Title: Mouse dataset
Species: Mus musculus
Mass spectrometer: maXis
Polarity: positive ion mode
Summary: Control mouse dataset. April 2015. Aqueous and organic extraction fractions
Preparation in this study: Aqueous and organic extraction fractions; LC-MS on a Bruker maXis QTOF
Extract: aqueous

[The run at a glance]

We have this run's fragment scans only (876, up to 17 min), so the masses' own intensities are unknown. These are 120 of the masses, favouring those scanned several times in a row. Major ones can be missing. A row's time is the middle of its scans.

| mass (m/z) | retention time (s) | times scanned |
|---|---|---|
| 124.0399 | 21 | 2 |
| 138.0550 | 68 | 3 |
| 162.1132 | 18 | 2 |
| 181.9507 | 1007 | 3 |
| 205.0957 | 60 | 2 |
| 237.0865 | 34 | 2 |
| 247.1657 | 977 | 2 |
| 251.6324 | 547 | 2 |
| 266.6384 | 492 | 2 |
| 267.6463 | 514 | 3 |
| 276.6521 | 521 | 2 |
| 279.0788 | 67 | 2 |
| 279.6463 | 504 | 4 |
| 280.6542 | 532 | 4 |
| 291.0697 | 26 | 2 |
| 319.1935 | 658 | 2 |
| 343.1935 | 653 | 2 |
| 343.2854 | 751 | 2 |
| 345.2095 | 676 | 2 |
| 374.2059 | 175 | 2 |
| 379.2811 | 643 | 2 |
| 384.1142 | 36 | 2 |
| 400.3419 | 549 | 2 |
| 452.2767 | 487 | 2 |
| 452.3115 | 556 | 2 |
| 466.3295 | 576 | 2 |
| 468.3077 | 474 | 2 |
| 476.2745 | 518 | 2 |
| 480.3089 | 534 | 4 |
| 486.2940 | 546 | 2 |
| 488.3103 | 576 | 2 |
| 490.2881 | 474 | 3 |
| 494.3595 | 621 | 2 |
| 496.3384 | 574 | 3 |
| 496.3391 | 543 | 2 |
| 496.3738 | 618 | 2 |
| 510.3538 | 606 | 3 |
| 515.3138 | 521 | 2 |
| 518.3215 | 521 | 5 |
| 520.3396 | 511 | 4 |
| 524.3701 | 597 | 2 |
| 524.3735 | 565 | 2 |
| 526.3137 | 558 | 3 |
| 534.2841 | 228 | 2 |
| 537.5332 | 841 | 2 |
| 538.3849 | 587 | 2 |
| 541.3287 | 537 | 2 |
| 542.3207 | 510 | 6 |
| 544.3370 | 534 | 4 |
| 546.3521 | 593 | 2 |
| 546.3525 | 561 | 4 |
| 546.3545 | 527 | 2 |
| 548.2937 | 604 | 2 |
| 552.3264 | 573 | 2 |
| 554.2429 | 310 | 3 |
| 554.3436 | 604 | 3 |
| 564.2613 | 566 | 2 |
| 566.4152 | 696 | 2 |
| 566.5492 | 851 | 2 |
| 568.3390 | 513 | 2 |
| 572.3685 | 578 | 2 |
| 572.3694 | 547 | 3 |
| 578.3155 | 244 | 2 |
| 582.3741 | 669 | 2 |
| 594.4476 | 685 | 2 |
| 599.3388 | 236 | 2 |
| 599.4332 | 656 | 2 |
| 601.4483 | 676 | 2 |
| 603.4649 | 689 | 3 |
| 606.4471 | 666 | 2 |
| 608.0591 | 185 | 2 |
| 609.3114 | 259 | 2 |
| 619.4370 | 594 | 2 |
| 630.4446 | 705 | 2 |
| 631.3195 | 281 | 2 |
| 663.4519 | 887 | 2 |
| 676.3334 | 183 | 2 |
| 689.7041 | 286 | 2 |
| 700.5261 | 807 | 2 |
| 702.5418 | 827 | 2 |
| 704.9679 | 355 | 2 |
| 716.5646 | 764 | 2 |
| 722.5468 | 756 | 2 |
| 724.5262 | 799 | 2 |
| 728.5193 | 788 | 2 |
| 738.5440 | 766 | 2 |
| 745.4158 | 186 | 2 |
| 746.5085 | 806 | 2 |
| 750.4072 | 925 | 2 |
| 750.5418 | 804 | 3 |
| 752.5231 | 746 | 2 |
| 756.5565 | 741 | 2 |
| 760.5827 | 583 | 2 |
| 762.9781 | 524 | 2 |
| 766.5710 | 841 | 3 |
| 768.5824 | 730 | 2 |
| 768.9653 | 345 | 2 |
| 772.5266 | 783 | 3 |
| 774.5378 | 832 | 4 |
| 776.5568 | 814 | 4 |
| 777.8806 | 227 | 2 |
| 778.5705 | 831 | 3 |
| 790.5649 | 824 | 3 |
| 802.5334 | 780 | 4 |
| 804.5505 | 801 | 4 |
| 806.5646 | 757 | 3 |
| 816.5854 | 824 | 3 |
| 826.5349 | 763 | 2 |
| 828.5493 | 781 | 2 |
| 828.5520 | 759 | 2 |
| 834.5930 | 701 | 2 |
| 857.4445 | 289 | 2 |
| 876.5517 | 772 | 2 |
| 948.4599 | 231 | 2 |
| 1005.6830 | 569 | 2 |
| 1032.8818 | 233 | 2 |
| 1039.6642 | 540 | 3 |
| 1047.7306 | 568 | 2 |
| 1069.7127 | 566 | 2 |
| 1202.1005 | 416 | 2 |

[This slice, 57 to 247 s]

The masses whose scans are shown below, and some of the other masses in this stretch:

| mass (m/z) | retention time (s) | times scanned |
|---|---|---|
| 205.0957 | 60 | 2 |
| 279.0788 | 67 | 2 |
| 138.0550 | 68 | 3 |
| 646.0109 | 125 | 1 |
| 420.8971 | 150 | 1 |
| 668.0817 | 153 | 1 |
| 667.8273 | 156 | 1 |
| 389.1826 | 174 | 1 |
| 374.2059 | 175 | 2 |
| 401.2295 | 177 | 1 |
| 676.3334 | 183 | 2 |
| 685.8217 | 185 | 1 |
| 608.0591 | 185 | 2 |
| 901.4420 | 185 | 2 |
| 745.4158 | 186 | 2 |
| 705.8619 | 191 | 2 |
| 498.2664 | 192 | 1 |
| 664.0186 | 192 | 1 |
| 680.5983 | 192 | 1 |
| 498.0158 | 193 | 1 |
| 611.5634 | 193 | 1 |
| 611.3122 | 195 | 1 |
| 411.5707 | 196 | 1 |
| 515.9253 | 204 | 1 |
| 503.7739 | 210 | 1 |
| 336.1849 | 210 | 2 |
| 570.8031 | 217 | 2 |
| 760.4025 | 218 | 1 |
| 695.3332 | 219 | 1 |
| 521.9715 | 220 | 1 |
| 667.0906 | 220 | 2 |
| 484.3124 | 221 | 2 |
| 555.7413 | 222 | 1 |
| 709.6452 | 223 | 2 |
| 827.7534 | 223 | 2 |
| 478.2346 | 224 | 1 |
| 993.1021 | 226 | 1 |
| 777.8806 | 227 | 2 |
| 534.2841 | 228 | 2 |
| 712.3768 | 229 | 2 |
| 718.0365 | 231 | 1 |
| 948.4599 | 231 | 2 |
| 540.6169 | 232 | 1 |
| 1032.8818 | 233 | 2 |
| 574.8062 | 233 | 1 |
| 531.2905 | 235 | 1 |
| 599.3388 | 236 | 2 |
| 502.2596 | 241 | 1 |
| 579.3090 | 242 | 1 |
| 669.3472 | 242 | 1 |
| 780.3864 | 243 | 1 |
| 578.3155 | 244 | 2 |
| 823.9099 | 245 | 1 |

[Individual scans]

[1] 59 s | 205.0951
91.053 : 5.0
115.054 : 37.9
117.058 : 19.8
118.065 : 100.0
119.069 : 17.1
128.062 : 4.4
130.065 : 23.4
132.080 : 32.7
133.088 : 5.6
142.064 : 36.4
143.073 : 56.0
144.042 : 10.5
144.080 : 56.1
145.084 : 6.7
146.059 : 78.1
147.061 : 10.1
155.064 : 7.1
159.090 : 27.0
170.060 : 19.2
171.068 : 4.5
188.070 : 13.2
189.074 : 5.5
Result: [M+H]+ of C11H12N2O2, probably Tryptophan, NC(Cc1c[nH]c2ccccc12)C(=O)O. Class: Indoles and derivatives.
Peak formulas, by exact mass:
  91.053 = C7H7+ (loss of C4H6N2O2)
  115.054 = C9H7+ (loss of C2H6N2O2)
  118.065 = C8H8N+ (loss of C3H5NO2)
  130.065 = C9H8N+ indolylmethyl (quinolinium)
  132.080 = C9H10N+ (loss of C2H3NO2)
  142.064 = C10H8N+ (loss of CH5NO2)
  143.073 = C10H9N+•
  144.080 = C10H10N+ (loss of CH3NO2)
  146.059 = C9H8NO+ (loss of C2H5NO)
  170.060 = C11H8NO+ (loss of H2O + NH3)
  188.070 = C11H10NO2+ (loss of NH3)
Possible structures for C11H12N2O2 [M+H]+ (probability):
  Tryptophan, NC(Cc1c[nH]c2ccccc12)C(=O)O, p=0.71
  not listed, p=0.29

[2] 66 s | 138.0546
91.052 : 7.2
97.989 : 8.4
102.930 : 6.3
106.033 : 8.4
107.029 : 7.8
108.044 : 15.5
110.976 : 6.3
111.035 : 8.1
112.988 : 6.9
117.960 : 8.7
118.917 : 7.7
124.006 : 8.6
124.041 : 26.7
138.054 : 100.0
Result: Ion formula probably C7H8NO2+.

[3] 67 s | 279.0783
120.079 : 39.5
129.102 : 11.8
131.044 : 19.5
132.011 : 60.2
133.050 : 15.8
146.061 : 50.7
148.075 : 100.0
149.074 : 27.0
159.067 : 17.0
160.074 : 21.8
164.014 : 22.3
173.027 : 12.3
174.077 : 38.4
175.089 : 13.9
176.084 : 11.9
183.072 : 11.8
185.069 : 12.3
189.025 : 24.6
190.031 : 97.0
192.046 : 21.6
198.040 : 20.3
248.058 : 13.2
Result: Ion formula probably C13H15N2O3S+. This scan alone may not settle the call.

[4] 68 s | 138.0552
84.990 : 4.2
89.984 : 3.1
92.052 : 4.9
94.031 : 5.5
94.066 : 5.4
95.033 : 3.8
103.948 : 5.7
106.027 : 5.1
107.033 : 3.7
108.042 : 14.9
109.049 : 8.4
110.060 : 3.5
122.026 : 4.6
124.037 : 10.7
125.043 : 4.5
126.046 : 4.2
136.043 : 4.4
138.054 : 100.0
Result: Ion formula probably C7H8NO2+.

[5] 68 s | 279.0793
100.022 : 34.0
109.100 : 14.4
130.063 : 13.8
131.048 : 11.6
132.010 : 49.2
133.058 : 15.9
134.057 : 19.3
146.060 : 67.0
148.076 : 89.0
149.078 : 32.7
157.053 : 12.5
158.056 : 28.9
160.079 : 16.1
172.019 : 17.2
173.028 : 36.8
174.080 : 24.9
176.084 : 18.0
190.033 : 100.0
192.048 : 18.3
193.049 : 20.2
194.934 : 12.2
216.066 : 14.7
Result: [M+H]+ of C13H14N2O3S; best candidate, uncertain: O=C(O)C1CSC(Cc2c[nH]c3ccc(O)cc23)N1.
Peak formulas, by exact mass:
  100.022 = C4H6NS+ (loss of C9H9NO3)
  146.060 = C9H8NO+ (loss of C4H7NO2S)
  148.076 = C9H10NO+ (loss of C4H5NO2S)
  157.053 = C10H7NO+•
  172.019 = C7H8O3S+•
  173.028 = C10H7NS+•
  174.080 = C10H10N2O+•
  190.033 = C10H8NOS+ (loss of C3H7NO2)
  192.048 = C10H10NOS+ (loss of C3H5NO2)
  216.066 = C12H10NO3+ (loss of CH5NS)
Possible structures for C13H14N2O3S [M+H]+ (probability):
  O=C(O)C1CSC(Cc2c[nH]c3ccc(O)cc23)N1, p=0.54
  not listed, p=0.46

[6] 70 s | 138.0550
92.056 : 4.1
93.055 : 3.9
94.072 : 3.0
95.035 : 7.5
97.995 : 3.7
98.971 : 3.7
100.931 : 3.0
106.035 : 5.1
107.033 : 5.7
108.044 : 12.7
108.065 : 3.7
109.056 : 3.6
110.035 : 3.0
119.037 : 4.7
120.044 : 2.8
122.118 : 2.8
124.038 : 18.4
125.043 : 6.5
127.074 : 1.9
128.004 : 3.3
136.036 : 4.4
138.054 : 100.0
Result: The ion is C7H8NO2+.

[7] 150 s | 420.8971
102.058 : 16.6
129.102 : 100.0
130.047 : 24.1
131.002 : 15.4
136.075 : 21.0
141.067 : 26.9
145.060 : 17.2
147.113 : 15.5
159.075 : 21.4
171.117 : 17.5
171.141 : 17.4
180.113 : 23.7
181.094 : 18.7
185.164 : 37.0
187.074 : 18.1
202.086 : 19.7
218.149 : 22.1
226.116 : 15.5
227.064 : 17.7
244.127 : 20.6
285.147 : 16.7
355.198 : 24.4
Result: Low-mass fragments fit 171.117 C13H15+, 159.075 C6H11N2O3+, 147.113 C6H15N2O2+, 145.060 C5H9N2O3+.

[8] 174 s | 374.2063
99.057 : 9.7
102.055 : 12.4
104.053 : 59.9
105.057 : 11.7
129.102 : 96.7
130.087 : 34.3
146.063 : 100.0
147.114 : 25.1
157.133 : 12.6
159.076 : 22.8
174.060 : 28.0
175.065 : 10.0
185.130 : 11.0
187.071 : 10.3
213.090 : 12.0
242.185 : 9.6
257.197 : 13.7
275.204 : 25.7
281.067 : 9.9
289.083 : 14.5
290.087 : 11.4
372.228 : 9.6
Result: Low-mass fragments fit 159.076 C6H11N2O3+, 130.087 C6H12NO2+, 102.055 C4H8NO2+.

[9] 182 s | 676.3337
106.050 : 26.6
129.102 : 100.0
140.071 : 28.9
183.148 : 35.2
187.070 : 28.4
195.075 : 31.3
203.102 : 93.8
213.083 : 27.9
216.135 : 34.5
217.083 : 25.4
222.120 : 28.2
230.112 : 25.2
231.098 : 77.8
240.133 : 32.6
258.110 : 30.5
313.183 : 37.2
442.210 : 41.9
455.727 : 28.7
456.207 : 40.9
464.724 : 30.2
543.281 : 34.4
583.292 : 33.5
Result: Low-mass fragments fit 140.071 C7H10NO2+, 129.102 C6H13N2O+, 106.050 C3H8NO3+.

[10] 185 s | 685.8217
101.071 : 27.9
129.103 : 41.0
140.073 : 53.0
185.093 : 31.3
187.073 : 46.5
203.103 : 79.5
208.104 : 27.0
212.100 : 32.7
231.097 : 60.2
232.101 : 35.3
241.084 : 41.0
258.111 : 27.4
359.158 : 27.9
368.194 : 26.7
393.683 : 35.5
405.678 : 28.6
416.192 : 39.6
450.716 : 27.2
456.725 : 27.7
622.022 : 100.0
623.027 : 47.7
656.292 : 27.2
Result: Low-mass fragments fit 129.103 C6H13N2O+, 101.071 C4H9N2O+.

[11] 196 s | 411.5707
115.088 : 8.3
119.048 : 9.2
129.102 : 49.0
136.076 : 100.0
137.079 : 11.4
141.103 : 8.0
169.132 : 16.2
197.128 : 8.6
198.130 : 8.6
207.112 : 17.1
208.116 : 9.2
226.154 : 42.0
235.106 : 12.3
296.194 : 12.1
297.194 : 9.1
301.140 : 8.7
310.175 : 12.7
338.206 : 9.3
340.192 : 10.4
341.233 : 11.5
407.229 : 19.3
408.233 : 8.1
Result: Low-mass fragments fit 141.103 C7H13N2O+, 136.076 C8H10NO+, 129.102 C6H13N2O+. Commonly read as 136.076 (tyrosine immonium), though other structures fit.

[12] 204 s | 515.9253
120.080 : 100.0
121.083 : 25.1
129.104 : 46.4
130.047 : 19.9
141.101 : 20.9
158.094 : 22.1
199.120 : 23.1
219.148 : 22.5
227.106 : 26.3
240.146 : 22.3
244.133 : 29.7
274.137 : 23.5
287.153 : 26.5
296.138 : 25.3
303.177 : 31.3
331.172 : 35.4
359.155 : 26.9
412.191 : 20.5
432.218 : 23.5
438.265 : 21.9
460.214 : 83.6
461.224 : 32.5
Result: Low-mass fragments fit 120.080 C8H10N+. Commonly read as 120.080 (phenylalanine immonium), though other structures fit.

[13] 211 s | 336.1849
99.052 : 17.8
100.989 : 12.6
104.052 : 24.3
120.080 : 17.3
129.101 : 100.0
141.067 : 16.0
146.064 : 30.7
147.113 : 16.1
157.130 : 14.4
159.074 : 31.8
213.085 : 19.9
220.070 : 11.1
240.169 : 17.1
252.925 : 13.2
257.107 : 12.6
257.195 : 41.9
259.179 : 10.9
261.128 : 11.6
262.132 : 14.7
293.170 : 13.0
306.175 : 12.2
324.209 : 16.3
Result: Mass differences fit CH2O to 306.175. Low-mass fragments fit 120.080 C8H10N+. Commonly read as 120.080 (phenylalanine immonium), though other structures fit.

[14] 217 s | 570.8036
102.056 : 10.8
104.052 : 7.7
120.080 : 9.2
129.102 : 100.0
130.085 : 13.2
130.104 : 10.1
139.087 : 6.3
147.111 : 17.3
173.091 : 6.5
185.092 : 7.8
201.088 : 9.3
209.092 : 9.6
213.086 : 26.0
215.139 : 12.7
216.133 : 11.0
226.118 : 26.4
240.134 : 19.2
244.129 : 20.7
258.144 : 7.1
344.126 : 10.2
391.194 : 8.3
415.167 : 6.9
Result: Low-mass fragments fit 173.091 C7H13N2O3+, 139.087 C7H11N2O+, 120.080 C8H10N+, 102.056 C4H8NO2+.

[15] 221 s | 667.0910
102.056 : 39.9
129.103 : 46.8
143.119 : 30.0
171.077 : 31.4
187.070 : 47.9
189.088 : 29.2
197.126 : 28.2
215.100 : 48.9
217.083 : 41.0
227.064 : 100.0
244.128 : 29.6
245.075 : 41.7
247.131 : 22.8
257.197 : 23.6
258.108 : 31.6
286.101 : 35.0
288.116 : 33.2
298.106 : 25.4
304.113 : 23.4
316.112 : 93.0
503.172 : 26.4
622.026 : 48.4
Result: Low-mass fragments fit 129.103 C6H13N2O+, 102.056 C4H8NO2+.

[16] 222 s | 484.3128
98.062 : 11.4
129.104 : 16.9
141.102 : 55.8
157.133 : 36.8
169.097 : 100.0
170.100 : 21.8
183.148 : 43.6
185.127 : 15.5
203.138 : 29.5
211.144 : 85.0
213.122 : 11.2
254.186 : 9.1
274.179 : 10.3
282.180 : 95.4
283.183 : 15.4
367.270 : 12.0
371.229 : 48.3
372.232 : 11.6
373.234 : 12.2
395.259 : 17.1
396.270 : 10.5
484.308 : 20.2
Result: Likely formula C23H41N5O6 ([M+H]+, ion C23H42N5O6+). Class: Polypeptides.
Peak formulas, by exact mass:
  141.102 = C7H13N2O+
  157.133 = C8H17N2O+
  169.097 = C8H13N2O2+
  183.148 = C10H19N2O+
  203.138 = C9H19N2O3+
  211.144 = C11H19N2O2+
  213.122 = C8H15N5O2+•
  254.186 = C13H24N3O2+
  282.180 = C14H24N3O3+
  367.270 = C19H35N4O3+ (loss of C4H7NO3)
  371.229 = C17H31N4O5+ (loss of C6H11NO)
  484.308 = C23H42N5O6+ precursor

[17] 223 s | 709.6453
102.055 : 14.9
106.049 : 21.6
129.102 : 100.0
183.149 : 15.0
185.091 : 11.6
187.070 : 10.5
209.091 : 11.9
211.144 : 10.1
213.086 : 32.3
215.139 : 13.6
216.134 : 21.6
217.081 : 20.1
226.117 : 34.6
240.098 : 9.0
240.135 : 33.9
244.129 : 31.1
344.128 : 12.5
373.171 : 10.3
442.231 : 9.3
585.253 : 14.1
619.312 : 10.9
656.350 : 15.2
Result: Low-mass fragments fit 106.049 C3H8NO3+, 102.055 C4H8NO2+.

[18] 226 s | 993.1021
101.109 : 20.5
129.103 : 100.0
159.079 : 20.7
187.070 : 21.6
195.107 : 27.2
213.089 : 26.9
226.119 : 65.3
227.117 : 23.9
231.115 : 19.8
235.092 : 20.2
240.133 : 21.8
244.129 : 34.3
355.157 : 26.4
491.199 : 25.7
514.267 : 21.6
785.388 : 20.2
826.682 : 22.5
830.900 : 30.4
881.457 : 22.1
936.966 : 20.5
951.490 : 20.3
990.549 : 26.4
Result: Low-mass fragments fit 129.103 C6H13N2O+.

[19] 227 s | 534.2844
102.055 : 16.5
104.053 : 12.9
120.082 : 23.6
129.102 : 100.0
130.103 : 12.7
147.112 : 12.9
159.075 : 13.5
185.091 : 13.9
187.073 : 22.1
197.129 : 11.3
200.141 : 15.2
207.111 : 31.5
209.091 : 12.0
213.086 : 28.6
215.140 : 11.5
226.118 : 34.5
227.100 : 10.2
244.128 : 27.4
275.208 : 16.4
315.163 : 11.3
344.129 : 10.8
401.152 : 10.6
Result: Low-mass fragments fit 159.075 C6H11N2O3+, 147.112 C6H15N2O2+, 120.082 C8H10N+, 102.055 C4H8NO2+. Commonly read as 120.082 (phenylalanine immonium), though other structures fit.

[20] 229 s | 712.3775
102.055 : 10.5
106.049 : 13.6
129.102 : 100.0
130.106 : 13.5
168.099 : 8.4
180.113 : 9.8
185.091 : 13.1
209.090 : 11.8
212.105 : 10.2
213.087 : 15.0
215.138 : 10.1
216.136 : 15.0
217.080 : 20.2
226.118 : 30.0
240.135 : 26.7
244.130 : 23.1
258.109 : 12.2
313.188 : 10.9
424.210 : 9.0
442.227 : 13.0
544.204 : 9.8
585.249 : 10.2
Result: Low-mass fragments fit 106.049 C3H8NO3+, 102.055 C4H8NO2+.

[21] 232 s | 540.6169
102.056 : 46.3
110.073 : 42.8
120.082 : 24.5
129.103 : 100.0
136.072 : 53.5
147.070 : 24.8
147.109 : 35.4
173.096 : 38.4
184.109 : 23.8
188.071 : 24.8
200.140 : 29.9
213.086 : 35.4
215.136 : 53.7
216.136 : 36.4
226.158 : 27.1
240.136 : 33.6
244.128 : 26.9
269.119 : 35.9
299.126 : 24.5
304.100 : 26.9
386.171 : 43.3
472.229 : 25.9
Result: Low-mass fragments fit 102.056 C4H8NO2+.

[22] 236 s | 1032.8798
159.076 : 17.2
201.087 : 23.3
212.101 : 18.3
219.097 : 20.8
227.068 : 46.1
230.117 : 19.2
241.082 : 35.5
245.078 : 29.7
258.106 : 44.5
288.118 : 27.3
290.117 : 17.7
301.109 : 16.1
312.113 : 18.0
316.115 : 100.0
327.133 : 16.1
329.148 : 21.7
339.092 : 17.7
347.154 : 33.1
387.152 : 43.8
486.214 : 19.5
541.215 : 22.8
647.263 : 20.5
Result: Low-mass fragments fit 159.076 C6H11N2O3+.

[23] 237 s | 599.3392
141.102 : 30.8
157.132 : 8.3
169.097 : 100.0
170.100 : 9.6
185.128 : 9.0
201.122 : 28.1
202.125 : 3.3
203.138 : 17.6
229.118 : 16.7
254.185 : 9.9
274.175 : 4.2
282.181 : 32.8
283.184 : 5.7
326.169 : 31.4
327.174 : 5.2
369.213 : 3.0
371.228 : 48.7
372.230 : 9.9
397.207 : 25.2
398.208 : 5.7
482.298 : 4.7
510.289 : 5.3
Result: Likely formula C27H46N6O9 ([M+H]+, ion C27H47N6O9+). Class: Polypeptides.
Peak formulas, by exact mass:
  141.102 = C7H13N2O+
  169.097 = C8H13N2O2+
  185.128 = C9H17N2O2+
  203.138 = C9H19N2O3+
  229.118 = C10H17N2O4+
  254.185 = C13H24N3O2+
  274.175 = C12H24N3O4+
  282.181 = C14H24N3O3+
  326.169 = C15H24N3O5+
  397.207 = C18H29N4O6+
  482.298 = C23H40N5O6+ (loss of C4H7NO3)
  510.289 = C24H40N5O7+ (loss of C3H7NO2)

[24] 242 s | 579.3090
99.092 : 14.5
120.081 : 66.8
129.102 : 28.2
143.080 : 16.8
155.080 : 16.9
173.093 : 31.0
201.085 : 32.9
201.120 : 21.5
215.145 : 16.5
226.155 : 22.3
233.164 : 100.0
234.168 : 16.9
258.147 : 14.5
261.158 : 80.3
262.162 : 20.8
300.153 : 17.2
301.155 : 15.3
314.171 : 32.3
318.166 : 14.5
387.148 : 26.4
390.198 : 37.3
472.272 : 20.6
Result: Low-mass fragments fit 120.081 C8H10N+, 99.092 C5H11N2+. Commonly read as 120.081 (phenylalanine immonium), though other structures fit.

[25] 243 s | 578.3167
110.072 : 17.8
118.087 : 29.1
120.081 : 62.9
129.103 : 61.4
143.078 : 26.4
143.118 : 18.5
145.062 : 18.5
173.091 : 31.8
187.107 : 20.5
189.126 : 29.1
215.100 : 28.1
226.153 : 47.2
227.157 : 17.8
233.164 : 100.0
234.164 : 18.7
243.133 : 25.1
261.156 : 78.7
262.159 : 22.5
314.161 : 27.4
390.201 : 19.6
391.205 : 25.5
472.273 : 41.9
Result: Likely formula C28H43N5O8 ([M+H]+, ion C28H44N5O8+). This scan alone may not settle the call.
Peak formulas, by exact mass:
  118.087 = C5H12NO2+
  120.081 = C8H10N+
  143.118 = C7H15N2O+
  173.091 = C7H13N2O3+
  187.107 = C8H15N2O3+
  189.126 = C11H15N3+•
  215.100 = C4H15N4O6+
  233.164 = C14H21N2O+
  243.133 = C11H19N2O4+
  261.156 = C10H21N4O4+
  314.161 = C16H20N5O2+
  390.201 = C20H28N3O5+ (loss of C8H16N2O3)
  472.273 = C21H38N5O7+ (loss of C7H6O)
Possible structures for C28H43N5O8 [M+H]+ (probability):
  CCC(C)C(NC(=O)C(N)Cc1ccccc1)C(=O)NC(CCC(=O)O)C(=O)NC(C)C(=O)NC(C(=O)O)C(C)C (in silico), p=0.06
  CC(C)CC(NC(=O)C(N)Cc1ccccc1)C(=O)NC(CCC(=O)O)C(=O)NC(C)C(=O)NC(C(=O)O)C(C)C (in silico), p=0.04
  not listed, p=0.90

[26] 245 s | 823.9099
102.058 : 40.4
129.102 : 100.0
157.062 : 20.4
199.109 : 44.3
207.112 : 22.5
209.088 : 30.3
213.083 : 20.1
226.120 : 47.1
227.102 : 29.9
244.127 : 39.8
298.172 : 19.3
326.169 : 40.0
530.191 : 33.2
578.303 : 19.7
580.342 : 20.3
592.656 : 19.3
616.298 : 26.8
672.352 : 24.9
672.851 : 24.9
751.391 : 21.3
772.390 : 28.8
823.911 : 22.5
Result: Low-mass fragments fit 129.102 C6H13N2O+.

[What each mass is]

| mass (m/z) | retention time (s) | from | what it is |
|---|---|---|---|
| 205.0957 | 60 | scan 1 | likely Tryptophan, C11H12N2O2 [M+H]+ |
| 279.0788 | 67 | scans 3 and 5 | tentatively O=C(O)C1CSC(Cc2c[nH]c3ccc(O)cc23)N1, C13H14N2O3S [M+H]+ |
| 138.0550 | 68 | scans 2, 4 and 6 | tentatively C7H8NO2+ |
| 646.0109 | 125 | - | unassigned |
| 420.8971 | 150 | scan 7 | unassigned |
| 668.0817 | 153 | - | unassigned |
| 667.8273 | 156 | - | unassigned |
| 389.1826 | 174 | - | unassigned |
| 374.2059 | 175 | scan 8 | unassigned |
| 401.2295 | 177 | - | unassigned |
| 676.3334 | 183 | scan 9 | unassigned |
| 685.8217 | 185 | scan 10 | unassigned |
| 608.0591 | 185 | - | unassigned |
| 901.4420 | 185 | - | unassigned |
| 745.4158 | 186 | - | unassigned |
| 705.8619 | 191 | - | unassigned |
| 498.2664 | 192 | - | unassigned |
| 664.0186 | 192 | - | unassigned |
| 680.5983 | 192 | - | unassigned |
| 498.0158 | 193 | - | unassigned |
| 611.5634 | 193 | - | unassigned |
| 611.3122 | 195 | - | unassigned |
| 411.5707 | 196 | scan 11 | unassigned |
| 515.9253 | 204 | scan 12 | unassigned |
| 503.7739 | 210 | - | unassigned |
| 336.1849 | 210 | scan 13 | unassigned |
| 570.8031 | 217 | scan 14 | unassigned |
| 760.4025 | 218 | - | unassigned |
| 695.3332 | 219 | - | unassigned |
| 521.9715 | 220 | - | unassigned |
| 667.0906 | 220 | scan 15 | unassigned |
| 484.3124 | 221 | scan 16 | probably C23H41N5O6 [M+H]+ |
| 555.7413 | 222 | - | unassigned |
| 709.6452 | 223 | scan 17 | unassigned |
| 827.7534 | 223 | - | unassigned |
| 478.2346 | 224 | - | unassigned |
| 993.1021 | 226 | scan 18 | unassigned |
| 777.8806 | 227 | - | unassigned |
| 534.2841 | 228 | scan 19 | unassigned |
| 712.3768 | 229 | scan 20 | unassigned |
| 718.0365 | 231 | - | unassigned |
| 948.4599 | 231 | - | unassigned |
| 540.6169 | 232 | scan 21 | unassigned |
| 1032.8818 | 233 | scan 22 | unassigned |
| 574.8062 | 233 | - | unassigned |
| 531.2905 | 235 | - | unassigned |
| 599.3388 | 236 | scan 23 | probably C27H46N6O9 [M+H]+ |
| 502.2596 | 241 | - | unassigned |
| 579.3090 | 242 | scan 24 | unassigned |
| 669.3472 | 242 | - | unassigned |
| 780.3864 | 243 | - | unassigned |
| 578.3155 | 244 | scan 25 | probably C28H43N5O8 [M+H]+ |
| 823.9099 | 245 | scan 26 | unassigned |